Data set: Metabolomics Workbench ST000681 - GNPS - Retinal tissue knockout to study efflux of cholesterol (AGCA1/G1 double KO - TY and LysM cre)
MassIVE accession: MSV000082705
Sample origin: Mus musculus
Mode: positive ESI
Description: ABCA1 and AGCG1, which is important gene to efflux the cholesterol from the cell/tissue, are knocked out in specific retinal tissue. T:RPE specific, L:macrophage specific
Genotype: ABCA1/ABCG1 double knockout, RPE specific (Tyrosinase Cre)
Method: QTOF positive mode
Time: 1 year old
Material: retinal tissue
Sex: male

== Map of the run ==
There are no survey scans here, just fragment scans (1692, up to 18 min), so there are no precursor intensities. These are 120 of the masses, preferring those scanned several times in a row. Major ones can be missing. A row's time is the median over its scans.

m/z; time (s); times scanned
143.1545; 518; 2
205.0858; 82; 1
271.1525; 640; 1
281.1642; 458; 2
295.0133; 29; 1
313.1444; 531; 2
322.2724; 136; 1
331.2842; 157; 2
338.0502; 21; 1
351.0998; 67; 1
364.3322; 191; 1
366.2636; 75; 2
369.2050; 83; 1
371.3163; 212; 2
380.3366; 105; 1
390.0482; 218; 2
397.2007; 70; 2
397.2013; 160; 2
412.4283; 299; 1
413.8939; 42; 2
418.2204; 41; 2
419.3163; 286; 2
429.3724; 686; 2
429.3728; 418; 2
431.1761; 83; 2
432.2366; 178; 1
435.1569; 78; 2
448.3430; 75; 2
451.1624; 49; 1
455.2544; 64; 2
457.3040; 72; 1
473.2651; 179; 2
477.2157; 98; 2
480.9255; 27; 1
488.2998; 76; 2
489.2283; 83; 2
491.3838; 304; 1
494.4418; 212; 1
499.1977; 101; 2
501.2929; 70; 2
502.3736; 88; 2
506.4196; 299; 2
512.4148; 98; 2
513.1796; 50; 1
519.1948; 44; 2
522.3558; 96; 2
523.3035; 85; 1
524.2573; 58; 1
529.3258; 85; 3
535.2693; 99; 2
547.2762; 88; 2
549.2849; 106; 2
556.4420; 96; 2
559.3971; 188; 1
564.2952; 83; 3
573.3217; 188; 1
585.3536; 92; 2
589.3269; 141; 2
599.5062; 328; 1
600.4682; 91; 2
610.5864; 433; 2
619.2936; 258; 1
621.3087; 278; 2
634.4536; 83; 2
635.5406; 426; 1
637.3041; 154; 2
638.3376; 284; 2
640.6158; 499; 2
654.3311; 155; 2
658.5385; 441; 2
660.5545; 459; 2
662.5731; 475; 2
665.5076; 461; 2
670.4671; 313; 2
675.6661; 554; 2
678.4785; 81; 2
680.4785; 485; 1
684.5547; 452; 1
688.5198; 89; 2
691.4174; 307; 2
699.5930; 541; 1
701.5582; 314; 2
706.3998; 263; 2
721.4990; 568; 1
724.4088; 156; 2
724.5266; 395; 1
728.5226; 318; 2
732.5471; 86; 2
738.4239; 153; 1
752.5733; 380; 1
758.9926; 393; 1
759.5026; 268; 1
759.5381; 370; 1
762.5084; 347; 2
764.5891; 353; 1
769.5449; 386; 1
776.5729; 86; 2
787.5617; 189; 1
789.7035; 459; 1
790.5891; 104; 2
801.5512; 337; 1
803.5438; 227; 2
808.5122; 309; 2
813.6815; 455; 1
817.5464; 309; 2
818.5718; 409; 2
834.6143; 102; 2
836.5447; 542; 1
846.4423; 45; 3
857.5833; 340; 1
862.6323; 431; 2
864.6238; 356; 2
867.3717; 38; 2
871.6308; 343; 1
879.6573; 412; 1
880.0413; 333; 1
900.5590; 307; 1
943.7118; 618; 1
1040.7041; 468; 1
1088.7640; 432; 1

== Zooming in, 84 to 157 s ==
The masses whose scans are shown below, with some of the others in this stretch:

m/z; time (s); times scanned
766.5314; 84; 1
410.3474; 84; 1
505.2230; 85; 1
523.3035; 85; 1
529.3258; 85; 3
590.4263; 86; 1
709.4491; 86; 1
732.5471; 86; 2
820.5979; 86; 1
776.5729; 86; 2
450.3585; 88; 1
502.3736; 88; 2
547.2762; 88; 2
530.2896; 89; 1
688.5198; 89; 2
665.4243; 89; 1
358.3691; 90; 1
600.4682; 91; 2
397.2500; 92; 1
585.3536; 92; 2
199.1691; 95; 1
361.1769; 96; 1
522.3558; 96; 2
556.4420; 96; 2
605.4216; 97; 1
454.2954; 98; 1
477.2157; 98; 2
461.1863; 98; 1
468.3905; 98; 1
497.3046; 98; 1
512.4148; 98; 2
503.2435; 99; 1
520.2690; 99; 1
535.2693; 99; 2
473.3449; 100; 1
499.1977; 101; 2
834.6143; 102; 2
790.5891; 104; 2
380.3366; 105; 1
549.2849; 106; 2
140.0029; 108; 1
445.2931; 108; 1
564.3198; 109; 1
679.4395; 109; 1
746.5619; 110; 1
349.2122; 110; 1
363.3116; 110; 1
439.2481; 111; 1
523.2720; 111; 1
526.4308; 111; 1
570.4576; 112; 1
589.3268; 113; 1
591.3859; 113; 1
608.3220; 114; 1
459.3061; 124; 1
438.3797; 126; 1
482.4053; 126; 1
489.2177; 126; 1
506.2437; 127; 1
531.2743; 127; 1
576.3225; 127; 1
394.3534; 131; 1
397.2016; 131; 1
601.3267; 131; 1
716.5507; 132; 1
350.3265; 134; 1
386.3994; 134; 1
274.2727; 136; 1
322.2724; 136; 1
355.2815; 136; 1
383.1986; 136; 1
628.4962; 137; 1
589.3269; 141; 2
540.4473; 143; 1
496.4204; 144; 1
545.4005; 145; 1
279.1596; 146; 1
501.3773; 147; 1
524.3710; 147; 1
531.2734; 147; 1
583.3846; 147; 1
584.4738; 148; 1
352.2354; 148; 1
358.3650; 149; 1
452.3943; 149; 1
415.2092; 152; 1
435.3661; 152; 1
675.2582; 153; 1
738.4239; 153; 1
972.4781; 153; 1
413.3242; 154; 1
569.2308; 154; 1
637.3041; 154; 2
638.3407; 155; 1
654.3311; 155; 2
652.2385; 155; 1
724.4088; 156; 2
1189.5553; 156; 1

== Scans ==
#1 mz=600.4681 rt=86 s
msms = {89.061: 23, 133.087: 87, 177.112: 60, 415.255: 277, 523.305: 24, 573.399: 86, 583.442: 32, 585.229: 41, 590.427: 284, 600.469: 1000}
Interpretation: Composition C30H66NO10+; not identified further. Class: Organooxygen compounds.
Peaks:
- 89.061: C4H9O2+
- 133.087: C6H13O3+
- 177.112: C8H17O4+
- 415.255: C18H39O10+ (loss of C12H27N)
- 583.442: C30H63O10+ (loss of NH3)
- 600.469: precursor

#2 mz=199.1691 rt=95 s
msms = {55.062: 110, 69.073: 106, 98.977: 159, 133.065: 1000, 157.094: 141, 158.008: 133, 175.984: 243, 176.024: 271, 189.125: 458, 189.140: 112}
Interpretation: Tentative composition C12H23O2+. The call may need more than this one scan. Much of the strong signal is not assigned to this ion.

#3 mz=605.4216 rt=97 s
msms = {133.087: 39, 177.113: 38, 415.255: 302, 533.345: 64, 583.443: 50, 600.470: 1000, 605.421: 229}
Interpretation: Composition C30H62NaO10+; not identified further. This ion alone may not settle the call. Much of the strong signal is not assigned to this ion.

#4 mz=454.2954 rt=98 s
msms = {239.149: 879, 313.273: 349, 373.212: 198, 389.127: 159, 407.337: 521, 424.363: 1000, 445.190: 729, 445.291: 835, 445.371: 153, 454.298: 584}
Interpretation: lysophosphatidylethanolamine; LPE 16:0; C21H44NO7P; [M+H]+. The spectrum gives chain length, not branching or attachment site.
Peaks:
- 313.273: C19H37O3+ (loss of C2H8NO4P)
- 373.212: C19H34O5P+
- 454.298: precursor

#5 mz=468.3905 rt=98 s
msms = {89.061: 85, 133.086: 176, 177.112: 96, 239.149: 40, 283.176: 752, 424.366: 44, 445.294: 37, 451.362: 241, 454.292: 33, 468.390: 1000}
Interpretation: Ion C24H54NO7+, likely [M+NH4]+ of C24H50O7; structure open. Class: Organooxygen compounds.
Chance of each structure for C24H50O7 [M+NH4]+:
- Hexaethylene glycol monododecyl ether, CCCCCCCCCCCCOCCOCCOCCOCCOCCOCCO 0.45
- CCCCCCCCCCC(C)OCCOCCOCCOCCOCCOCCO (in silico) 0.04
- CCCCCCCC(CCCC)OCCOCCOCCOCCOCCOCCO 0.03
- not listed 0.48
Peaks:
- 239.149: C10H23O6+
- 283.176: C12H27O7+ (loss of C12H27N)
- 451.362: C24H51O7+ (loss of NH3)
- 468.390: precursor

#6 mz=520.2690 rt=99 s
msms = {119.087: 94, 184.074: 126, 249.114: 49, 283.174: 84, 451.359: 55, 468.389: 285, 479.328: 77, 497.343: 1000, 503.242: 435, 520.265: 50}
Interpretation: Precursor loses NH3 to 503.242. Low-mass fragments fit 119.087 C9H11+.

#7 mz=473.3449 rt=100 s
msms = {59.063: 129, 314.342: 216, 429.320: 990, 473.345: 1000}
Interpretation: Appears at about the same time as scan 5, and together they fit one molecule, C24H50O7, as [M+NH4]+ there and [M+Na]+ here. The ion is then C24H50NaO7+.

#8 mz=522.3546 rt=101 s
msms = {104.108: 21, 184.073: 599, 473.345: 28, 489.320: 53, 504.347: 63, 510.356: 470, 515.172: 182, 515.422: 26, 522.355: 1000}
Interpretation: LPC 18:1, C26H52NO7P, [M+H]+; lysophosphatidylcholine by its class-specific fragments.
Peaks:
- 184.073: C5H15NO4P+
- 504.347: C26H51NO6P+ (loss of H2O)
- 522.355: precursor

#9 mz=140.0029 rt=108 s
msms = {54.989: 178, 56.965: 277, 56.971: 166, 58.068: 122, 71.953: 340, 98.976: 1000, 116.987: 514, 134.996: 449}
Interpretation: Reads as inorganic or metal-containing ion.

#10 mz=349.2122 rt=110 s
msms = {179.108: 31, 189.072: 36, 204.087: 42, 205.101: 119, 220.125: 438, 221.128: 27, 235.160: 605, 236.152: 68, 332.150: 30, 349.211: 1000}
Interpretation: Tentative formulas, best first: C17H34O5P+, score 0.18.

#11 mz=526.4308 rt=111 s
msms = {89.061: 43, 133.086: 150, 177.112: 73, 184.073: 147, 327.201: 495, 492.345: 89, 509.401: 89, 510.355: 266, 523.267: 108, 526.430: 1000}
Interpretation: Ion C27H60NO8+, likely [M+NH4]+ of C27H56O8; structure open.
Chance of each structure for C27H56O8 [M+NH4]+:
- CCCCCCCCCCCC(C)OCCOCCOCCOCCOCCOCCOCCO (in silico) 0.07
- CCCCCCCCCCCCCOCCOCCOCCOCCOCCOCCOCCO 0.04
- not listed 0.89
Peaks:
- 327.201: C14H31O8+ (loss of C13H29N)
- 526.430: precursor

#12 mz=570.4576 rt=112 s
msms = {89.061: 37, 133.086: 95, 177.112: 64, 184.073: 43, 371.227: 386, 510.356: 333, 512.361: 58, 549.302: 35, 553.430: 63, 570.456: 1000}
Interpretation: Ion C29H64NO9+, likely [M+NH4]+ of C29H60O9; structure open.
Chance of each structure for C29H60O9 [M+NH4]+:
- CCCCCCCCCCCC(C)OCCOCCOCCOCCOCCOCCOCCOCCO 0.23
- CCCCCCCCCCCCCOCCOCCOCCOCCOCCOCCOCCOCCO 0.06
- CCCCCCC(CCCCCC)OCCOCCOCCOCCOCCOCCOCCOCCO (in silico) 0.03
- not listed 0.68
Peaks:
- 89.061: C4H9O2+
- 133.086: C6H13O3+
- 177.112: C8H17O4+
- 371.227: C16H35O9+ (loss of C13H29N)
- 553.430: C29H61O9+ (loss of NH3)
- 570.456: precursor

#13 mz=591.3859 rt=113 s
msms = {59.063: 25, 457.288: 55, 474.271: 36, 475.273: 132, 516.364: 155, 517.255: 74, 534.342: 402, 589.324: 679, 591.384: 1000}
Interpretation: Elutes with scan 12, and together they fit one molecule, C29H60O9, as [M+NH4]+ there and [M+K]+ here. The ion is then C29H60KO9+.

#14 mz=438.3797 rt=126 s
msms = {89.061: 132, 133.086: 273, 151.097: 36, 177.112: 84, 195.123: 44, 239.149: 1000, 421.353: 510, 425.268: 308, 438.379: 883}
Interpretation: Ion C23H52NO6+, likely [M+NH4]+ of C23H48O6; structure open. Class: Organooxygen compounds.
Chance of each structure for C23H48O6 [M+NH4]+:
- 2-[2-[2-[2-(2-tridecoxyethoxy)ethoxy]ethoxy]ethoxy]ethanol, CCCCCCCCCCCCCOCCOCCOCCOCCOCCO 0.20
- CCCCCCCCCCCC(C)OCCOCCOCCOCCOCCO (in silico) 0.08
- CC(C)CC(C)CCCC(C)CCOCCOCCOCCOCCOCCO 0.03
- not listed 0.69
Peaks:
- 195.123: C8H19O5+
- 239.149: C10H23O6+ (loss of C13H29N)
- 421.353: C23H49O6+ (loss of NH3)
- 438.379: precursor

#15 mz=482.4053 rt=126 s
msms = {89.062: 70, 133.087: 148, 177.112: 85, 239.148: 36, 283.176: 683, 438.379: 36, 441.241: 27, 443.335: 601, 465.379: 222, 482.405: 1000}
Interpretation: Ion C25H56NO7+, likely [M+NH4]+ of C25H52O7; structure open. Class: Organooxygen compounds.
Chance of each structure for C25H52O7 [M+NH4]+:
- CCCCCCCCCCCCCOCCOCCOCCOCCOCCOCCO 0.20
- CCCCCCCCCCCC(C)OCCOCCOCCOCCOCCOCCO (in silico) 0.09
- not listed 0.71
Peaks:
- 239.148: C10H23O6+
- 283.176: C12H27O7+ (loss of C13H29N)
- 465.379: C25H53O7+ (loss of NH3)
- 482.405: precursor

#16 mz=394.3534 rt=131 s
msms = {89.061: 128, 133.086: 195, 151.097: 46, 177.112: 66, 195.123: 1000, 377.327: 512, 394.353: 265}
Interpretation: Ion C21H48NO5+, likely [M+NH4]+ of C21H44O5; structure open. Class: Organooxygen compounds.
Chance of each structure for C21H44O5 [M+NH4]+:
- 2-[2-[2-(2-tridecoxyethoxy)ethoxy]ethoxy]ethanol, CCCCCCCCCCCCCOCCOCCOCCOCCO 0.26
- 2-[2-[2-[2-(11-methyldodecoxy)ethoxy]ethoxy]ethoxy]ethanol, CC(C)CCCCCCCCCCOCCOCCOCCOCCO 0.03
- not listed 0.71
Peaks:
- 151.097: C6H15O4+
- 195.123: C8H19O5+ (loss of C13H29N)
- 377.327: C21H45O5+ (loss of NH3)
- 394.353: precursor

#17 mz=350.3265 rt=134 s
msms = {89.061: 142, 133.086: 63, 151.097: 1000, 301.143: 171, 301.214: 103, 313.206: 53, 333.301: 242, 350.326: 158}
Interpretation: Ion C19H44NO4+, likely [M+NH4]+ of C19H40O4; structure open. Class: Organooxygen compounds.
Chance of each structure for C19H40O4 [M+NH4]+:
- 2-[2-(2-tridecoxyethoxy)ethoxy]ethanol, CCCCCCCCCCCCCOCCOCCOCCO 0.50
- not listed 0.50
Peaks:
- 151.097: C6H15O4+ (loss of C13H29N)
- 333.301: C19H41O4+ (loss of NH3)
- 350.326: precursor

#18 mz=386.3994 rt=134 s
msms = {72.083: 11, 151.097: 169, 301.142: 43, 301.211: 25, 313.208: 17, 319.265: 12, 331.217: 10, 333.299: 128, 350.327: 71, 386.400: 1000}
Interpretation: Ion C24H52NO2+, likely [M]+ of C24H52NO2; structure open.

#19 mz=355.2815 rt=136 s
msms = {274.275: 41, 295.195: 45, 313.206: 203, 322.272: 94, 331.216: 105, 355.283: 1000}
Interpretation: Appears at about the same time as scan 17, and the two masses fit one molecule, C19H40O4, as [M+NH4]+ there and [M+Na]+ here. That would make the ion C19H40NaO4+.

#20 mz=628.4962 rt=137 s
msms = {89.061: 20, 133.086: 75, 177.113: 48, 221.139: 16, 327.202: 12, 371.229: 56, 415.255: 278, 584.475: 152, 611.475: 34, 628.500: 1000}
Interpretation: Ion C32H70NO10+, likely [M+NH4]+ of C32H66O10; structure open. A better scan would help confirm this.
Chance of each structure for C32H66O10 [M+NH4]+:
- CCCCCCCCCCCCCCOCCOCCOCCOCCOCCOCCOCCOCCOCCO 0.15
- not listed 0.85
Peaks:
- 89.061: C4H9O2+
- 133.086: C6H13O3+
- 177.113: C8H17O4+
- 221.139: C10H21O5+
- 327.202: C14H31O8+
- 371.229: C16H35O9+
- 415.255: C18H39O10+
- 611.475: C32H67O10+ (loss of NH3)
- 628.500: precursor

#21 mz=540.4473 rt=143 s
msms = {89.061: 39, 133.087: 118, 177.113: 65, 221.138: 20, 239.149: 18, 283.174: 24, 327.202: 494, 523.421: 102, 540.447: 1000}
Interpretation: Ion C28H62NO8+, likely [M+NH4]+ of C28H58O8; structure open.
Chance of each structure for C28H58O8 [M+NH4]+:
- CCCCCCCCCCCCCCOCCOCCOCCOCCOCCOCCOCCO 0.26
- CCCCCCCCCCCCC(C)OCCOCCOCCOCCOCCOCCOCCO (in silico) 0.06
- not listed 0.68
Peaks:
- 283.174: C12H27O7+
- 327.202: C14H31O8+
- 523.421: C28H59O8+ (loss of NH3)
- 540.447: precursor

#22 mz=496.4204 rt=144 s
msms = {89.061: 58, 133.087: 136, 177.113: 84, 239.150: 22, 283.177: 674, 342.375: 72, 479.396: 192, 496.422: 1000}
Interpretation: Ion C26H58NO7+, likely [M+NH4]+ of C26H54O7; structure open. Class: Organooxygen compounds.
Peaks:
- 283.177: C12H27O7+
- 342.375: C22H48NO+ (loss of C4H10O6)
- 479.396: C26H55O7+ (loss of NH3)
- 496.422: precursor

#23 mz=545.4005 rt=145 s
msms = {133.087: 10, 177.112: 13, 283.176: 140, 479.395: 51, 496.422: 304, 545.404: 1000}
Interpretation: Appears at about the same time as scan 21, and the two masses fit one molecule, C28H58O8, as [M+NH4]+ there and [M+Na]+ here. The ion is then C28H58NaO8+.

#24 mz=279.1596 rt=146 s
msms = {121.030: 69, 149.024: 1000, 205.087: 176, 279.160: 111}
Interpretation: [M+H]+ of C16H22O4; a weak lead is Dibutyl phthalate, CCCCOC(=O)c1ccccc1C(=O)OCCCC or something close to it. Class: Benzene and substituted derivatives.
Chance of each structure for C16H22O4 [M+H]+:
- Dibutyl phthalate, CCCCOC(=O)c1ccccc1C(=O)OCCCC 0.34
- Octyl hydrogen phthalate, CCCCCCCCOC(=O)c1ccccc1C(=O)O 0.09
- Butyl isobutyl phthalate, CCCCOC(=O)c1ccccc1C(=O)OCC(C)C 0.08
- Diisobutyl phthalate, CC(C)COC(=O)c1ccccc1C(=O)OCC(C)C 0.06
- not listed 0.43
Peaks:
- 121.030: C7H5O2+ (loss of C9H18O2)
- 149.024: C8H5O3+ (loss of C8H18O)
- 205.087: C12H13O3+ (loss of C4H10O)
- 279.160: precursor

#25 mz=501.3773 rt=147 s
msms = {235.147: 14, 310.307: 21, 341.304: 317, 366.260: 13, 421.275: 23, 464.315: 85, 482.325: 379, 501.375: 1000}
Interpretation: Elutes with scan 22, and together they fit one molecule, C26H54O7, as [M+NH4]+ there and [M+Na]+ here. The ion is then C26H54NaO7+.

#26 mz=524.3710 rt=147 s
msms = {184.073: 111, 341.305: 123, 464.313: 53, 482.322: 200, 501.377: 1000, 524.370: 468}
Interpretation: Composition C26H55NO7P+; not identified further. Much of the strong signal is not assigned to this ion.

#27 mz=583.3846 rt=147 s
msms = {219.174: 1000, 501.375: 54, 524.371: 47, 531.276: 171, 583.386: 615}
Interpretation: Tentative formulas, best first: C33H51N4O5+, score 0.12.

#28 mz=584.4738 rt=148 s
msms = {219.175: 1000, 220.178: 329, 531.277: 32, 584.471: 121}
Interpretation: [M+NH4]+ of C30H62O9; a weak lead is CCCCCCCCCCCCCCOCCOCCOCCOCCOCCOCCOCCOCCO or something close to it. A better scan would help confirm this.
Peaks:
- 219.175: C15H23O+
- 584.471: precursor

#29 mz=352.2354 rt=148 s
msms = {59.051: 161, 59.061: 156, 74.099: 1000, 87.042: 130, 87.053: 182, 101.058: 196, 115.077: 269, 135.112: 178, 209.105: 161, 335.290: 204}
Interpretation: Low-mass fragments fit 135.112 C5H15N2O2+, 59.061 C2H7N2+.

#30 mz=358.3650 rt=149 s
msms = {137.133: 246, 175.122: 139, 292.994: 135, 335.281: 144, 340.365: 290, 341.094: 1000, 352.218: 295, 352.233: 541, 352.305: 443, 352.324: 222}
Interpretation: Low-mass fragments fit 137.133 C10H17+.

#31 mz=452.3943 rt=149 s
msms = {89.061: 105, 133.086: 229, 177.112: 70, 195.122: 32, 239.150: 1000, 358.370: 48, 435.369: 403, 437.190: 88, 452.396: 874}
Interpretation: Ion C24H54NO6+, likely [M+NH4]+ of C24H50O6; structure open. Class: Organooxygen compounds.
Chance of each structure for C24H50O6 [M+NH4]+:
- CCCCCCCCCCCCCCOCCOCCOCCOCCOCCO 0.43
- CCCCCCCCCCCCC(C)OCCOCCOCCOCCOCCO (in silico) 0.05
- not listed 0.52
Peaks:
- 239.150: C10H23O6+
- 358.370: C22H48NO2+ (loss of C2H6O4)
- 435.369: C24H51O6+ (loss of NH3)
- 452.396: precursor

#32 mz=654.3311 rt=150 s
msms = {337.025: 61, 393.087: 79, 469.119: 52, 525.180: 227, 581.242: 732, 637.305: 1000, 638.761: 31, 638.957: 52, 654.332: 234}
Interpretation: Tentatively CC(C)(C)c1ccc(OP2(=O)OCC3(CO2)COP(=O)(Oc2ccc(C(C)(C)C)cc2C(C)(C)C)OC3)c(C(C)(C)C)c1 (C33H50O8P2, [M+NH4]+).
Chance of each structure for C33H50O8P2 [M+NH4]+:
- CC(C)(C)c1ccc(OP2(=O)OCC3(CO2)COP(=O)(Oc2ccc(C(C)(C)C)cc2C(C)(C)C)OC3)c(C(C)(C)C)c1 0.63
- not listed 0.37
Peaks:
- 393.087: C15H23O8P2+
- 469.119: C21H27O8P2+ (loss of C12H27N)
- 525.180: C25H35O8P2+ (loss of C8H19N)
- 581.242: C29H43O8P2+ (loss of C4H11N)
- 637.305: C33H51O8P2+ (loss of NH3)
- 654.332: precursor

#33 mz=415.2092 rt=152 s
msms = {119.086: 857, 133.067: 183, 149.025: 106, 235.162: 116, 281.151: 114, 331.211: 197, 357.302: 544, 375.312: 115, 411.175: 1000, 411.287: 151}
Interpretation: Low-mass fragments fit 119.086 C9H11+.

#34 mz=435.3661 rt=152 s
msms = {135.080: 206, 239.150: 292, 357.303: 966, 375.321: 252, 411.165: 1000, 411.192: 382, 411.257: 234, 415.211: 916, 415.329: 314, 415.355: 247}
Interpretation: Appears at about the same time as scan 31, and together they fit one molecule, C24H50O6, as [M+NH4]+ there and [M+H]+ here. That would make the ion C24H51O6+.

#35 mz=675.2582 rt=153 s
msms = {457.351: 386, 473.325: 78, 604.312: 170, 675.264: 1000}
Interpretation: Comes out with scan 32, and the two masses fit one molecule, C33H50O8P2, as [M+NH4]+ there and [M+K]+ here. So this ion is probably C33H50KO8P2+.

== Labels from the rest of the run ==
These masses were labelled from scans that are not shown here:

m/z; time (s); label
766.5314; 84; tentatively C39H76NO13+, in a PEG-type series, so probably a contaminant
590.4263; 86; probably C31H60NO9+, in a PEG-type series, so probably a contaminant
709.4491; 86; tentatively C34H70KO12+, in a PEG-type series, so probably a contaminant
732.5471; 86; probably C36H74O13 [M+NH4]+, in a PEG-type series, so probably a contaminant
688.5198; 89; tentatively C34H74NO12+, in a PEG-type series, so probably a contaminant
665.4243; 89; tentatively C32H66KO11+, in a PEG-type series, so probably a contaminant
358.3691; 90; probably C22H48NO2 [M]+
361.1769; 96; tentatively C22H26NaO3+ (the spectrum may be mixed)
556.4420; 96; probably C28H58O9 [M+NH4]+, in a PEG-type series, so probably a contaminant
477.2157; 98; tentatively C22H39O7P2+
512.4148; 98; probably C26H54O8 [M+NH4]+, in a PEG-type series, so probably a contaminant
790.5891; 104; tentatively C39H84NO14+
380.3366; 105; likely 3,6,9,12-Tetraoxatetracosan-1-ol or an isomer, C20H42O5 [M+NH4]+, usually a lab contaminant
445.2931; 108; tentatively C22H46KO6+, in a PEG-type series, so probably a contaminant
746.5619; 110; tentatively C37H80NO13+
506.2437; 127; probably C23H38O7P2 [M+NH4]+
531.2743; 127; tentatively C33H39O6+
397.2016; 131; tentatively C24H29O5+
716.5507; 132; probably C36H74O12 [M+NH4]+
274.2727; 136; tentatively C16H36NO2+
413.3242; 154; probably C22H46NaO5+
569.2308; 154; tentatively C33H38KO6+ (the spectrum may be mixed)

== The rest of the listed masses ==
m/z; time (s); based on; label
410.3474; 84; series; likely an ethoxylated polymer, one of a series 44.026 Da apart in neutral mass
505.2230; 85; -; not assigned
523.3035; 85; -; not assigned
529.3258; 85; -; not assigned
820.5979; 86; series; likely an ethoxylated polymer, one of a series 44.026 Da apart in neutral mass
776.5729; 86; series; likely an ethoxylated polymer, one of a series 44.026 Da apart in neutral mass
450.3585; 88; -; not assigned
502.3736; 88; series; likely an ethoxylated polymer, one of a series 44.026 Da apart in neutral mass
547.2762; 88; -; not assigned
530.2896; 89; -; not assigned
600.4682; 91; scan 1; C30H66NO10+, in a PEG-type series, so probably a contaminant
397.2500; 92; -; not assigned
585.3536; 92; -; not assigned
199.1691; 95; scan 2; tentatively C12H23O2+ (the spectrum may be mixed)
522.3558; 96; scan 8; LPC 18:1, C26H52NO7P [M+H]+
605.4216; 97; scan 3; probably C30H62NaO10+ (the spectrum may be mixed)
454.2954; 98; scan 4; LPE 16:0, C21H44NO7P [M+H]+
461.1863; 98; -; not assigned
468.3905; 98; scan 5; probably C24H50O7 [M+NH4]+, in a PEG-type series, so probably a contaminant
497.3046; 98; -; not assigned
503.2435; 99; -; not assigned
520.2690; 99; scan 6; not assigned
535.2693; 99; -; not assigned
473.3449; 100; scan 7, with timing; probably [M+Na]+ of the molecule that gives 468.3905 (C24H50O7), in a PEG-type series, so probably a contaminant
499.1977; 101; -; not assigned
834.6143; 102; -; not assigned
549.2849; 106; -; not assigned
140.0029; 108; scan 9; probably an inorganic or metal-containing ion
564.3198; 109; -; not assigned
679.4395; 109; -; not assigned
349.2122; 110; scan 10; not assigned
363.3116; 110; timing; probably [M+H]+ of the molecule that gives 380.3366 (likely 3,6,9,12-Tetraoxatetracosan-1-ol or an isomer), usually a lab contaminant
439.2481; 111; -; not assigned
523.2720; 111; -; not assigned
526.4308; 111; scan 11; probably C27H56O8 [M+NH4]+, in a PEG-type series, so probably a contaminant
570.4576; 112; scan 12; probably C29H60O9 [M+NH4]+, in a PEG-type series, so probably a contaminant
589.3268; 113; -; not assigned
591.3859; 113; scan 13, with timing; probably [M+K]+ of the molecule that gives 570.4576 (C29H60O9), in a PEG-type series, so probably a contaminant
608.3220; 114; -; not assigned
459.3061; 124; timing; probably [M+K]+ of the molecule that gives 438.3797 (C23H48O6), in a PEG-type series, so probably a contaminant
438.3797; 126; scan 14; probably C23H48O6 [M+NH4]+, in a PEG-type series, so probably a contaminant
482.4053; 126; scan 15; probably C25H52O7 [M+NH4]+, in a PEG-type series, so probably a contaminant
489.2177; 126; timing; probably [M+H]+ of the molecule that gives 506.2437 (C23H38O7P2)
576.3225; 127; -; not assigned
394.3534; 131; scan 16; probably C21H44O5 [M+NH4]+, in a PEG-type series, so probably a contaminant
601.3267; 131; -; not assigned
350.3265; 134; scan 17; probably C19H40O4 [M+NH4]+, in a PEG-type series, so probably a contaminant
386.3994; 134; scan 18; probably C24H52NO2 [M]+
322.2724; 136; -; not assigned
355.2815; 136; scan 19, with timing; probably [M+Na]+ of the molecule that gives 350.3265 (C19H40O4), in a PEG-type series, so probably a contaminant
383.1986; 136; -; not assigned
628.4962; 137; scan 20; probably C32H66O10 [M+NH4]+, in a PEG-type series, so probably a contaminant
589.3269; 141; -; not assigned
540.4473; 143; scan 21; probably C28H58O8 [M+NH4]+, in a PEG-type series, so probably a contaminant
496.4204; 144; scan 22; probably C26H54O7 [M+NH4]+, in a PEG-type series, so probably a contaminant
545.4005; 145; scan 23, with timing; probably [M+Na]+ of the molecule that gives 540.4473 (C28H58O8), in a PEG-type series, so probably a contaminant
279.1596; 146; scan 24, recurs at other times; tentatively Dibutyl phthalate or an isomer, C16H22O4 [M+H]+, usually a lab contaminant (perhaps background, or a peak's tail)
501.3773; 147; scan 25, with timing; probably [M+Na]+ of the molecule that gives 496.4204 (C26H54O7), in a PEG-type series, so probably a contaminant
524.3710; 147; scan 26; probably C26H55NO7P+ (the spectrum may be mixed)
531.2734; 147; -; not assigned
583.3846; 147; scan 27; not assigned
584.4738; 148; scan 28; tentatively CCCCCCCCCCCCCCOCCOCCOCCOCCOCCOCCOCCOCCO or an isomer, C30H62O9 [M+NH4]+, usually a lab contaminant
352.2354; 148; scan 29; not assigned
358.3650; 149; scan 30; not assigned
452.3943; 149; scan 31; probably C24H50O6 [M+NH4]+, in a PEG-type series, so probably a contaminant
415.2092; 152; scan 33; not assigned
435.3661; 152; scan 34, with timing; probably [M+H]+ of the molecule that gives 452.3943 (C24H50O6), in a PEG-type series, so probably a contaminant
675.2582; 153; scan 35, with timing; probably [M+K]+ of the molecule that gives 654.3311 (C33H50O8P2), usually a lab contaminant
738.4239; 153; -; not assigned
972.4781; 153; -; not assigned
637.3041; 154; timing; probably [M+H]+ of the molecule that gives 654.3311 (C33H50O8P2), usually a lab contaminant
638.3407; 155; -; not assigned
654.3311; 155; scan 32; tentatively CC(C)(C)c1ccc(OP2(=O)OCC3(CO2)COP(=O)(Oc2ccc(C(C)(C)C)cc2C(C)(C)C)OC3)c(C(C)(C)C)c1, C33H50O8P2 [M+NH4]+, usually a lab contaminant
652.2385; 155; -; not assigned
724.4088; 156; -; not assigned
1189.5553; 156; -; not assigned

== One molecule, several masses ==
- At 98 s, 2 masses probably come from one molecule, C24H50O7, in a PEG-type series, so probably a contaminant: 468.3905 [M+NH4]+ and 473.3449 [M+Na]+.
- At 105 s, 2 masses probably come from one molecule, likely 3,6,9,12-Tetraoxatetracosan-1-ol or an isomer (C20H42O5), usually a lab contaminant: 380.3366 [M+NH4]+ and 363.3116 [M+H]+.
- At 112 s, 2 masses probably come from one molecule, C29H60O9, in a PEG-type series, so probably a contaminant: 570.4576 [M+NH4]+ and 591.3859 [M+K]+.
- At 126 s, 2 masses probably come from one molecule, C23H48O6, in a PEG-type series, so probably a contaminant: 438.3797 [M+NH4]+ and 459.3061 [M+K]+.
- At 127 s, 2 masses probably come from one molecule, C23H38O7P2: 506.2437 [M+NH4]+ and 489.2177 [M+H]+.
- At 134 s, 2 masses probably come from one molecule, C19H40O4, in a PEG-type series, so probably a contaminant: 350.3265 [M+NH4]+ and 355.2815 [M+Na]+.
- At 143 s, 2 masses probably come from one molecule, C28H58O8, in a PEG-type series, so probably a contaminant: 540.4473 [M+NH4]+ and 545.4005 [M+Na]+.
- At 144 s, 2 masses probably come from one molecule, C26H54O7, in a PEG-type series, so probably a contaminant: 496.4204 [M+NH4]+ and 501.3773 [M+Na]+.
- At 149 s, 2 masses probably come from one molecule, C24H50O6, in a PEG-type series, so probably a contaminant: 452.3943 [M+NH4]+ and 435.3661 [M+H]+.
- At 155 s, 3 masses probably come from one molecule, tentatively CC(C)(C)c1ccc(OP2(=O)OCC3(CO2)COP(=O)(Oc2ccc(C(C)(C)C)cc2C(C)(C)C)OC3)c(C(C)(C)C)c1 (C33H50O8P2), usually a lab contaminant: 654.3311 [M+NH4]+, 637.3041 [M+H]+ and 675.2582 [M+K]+.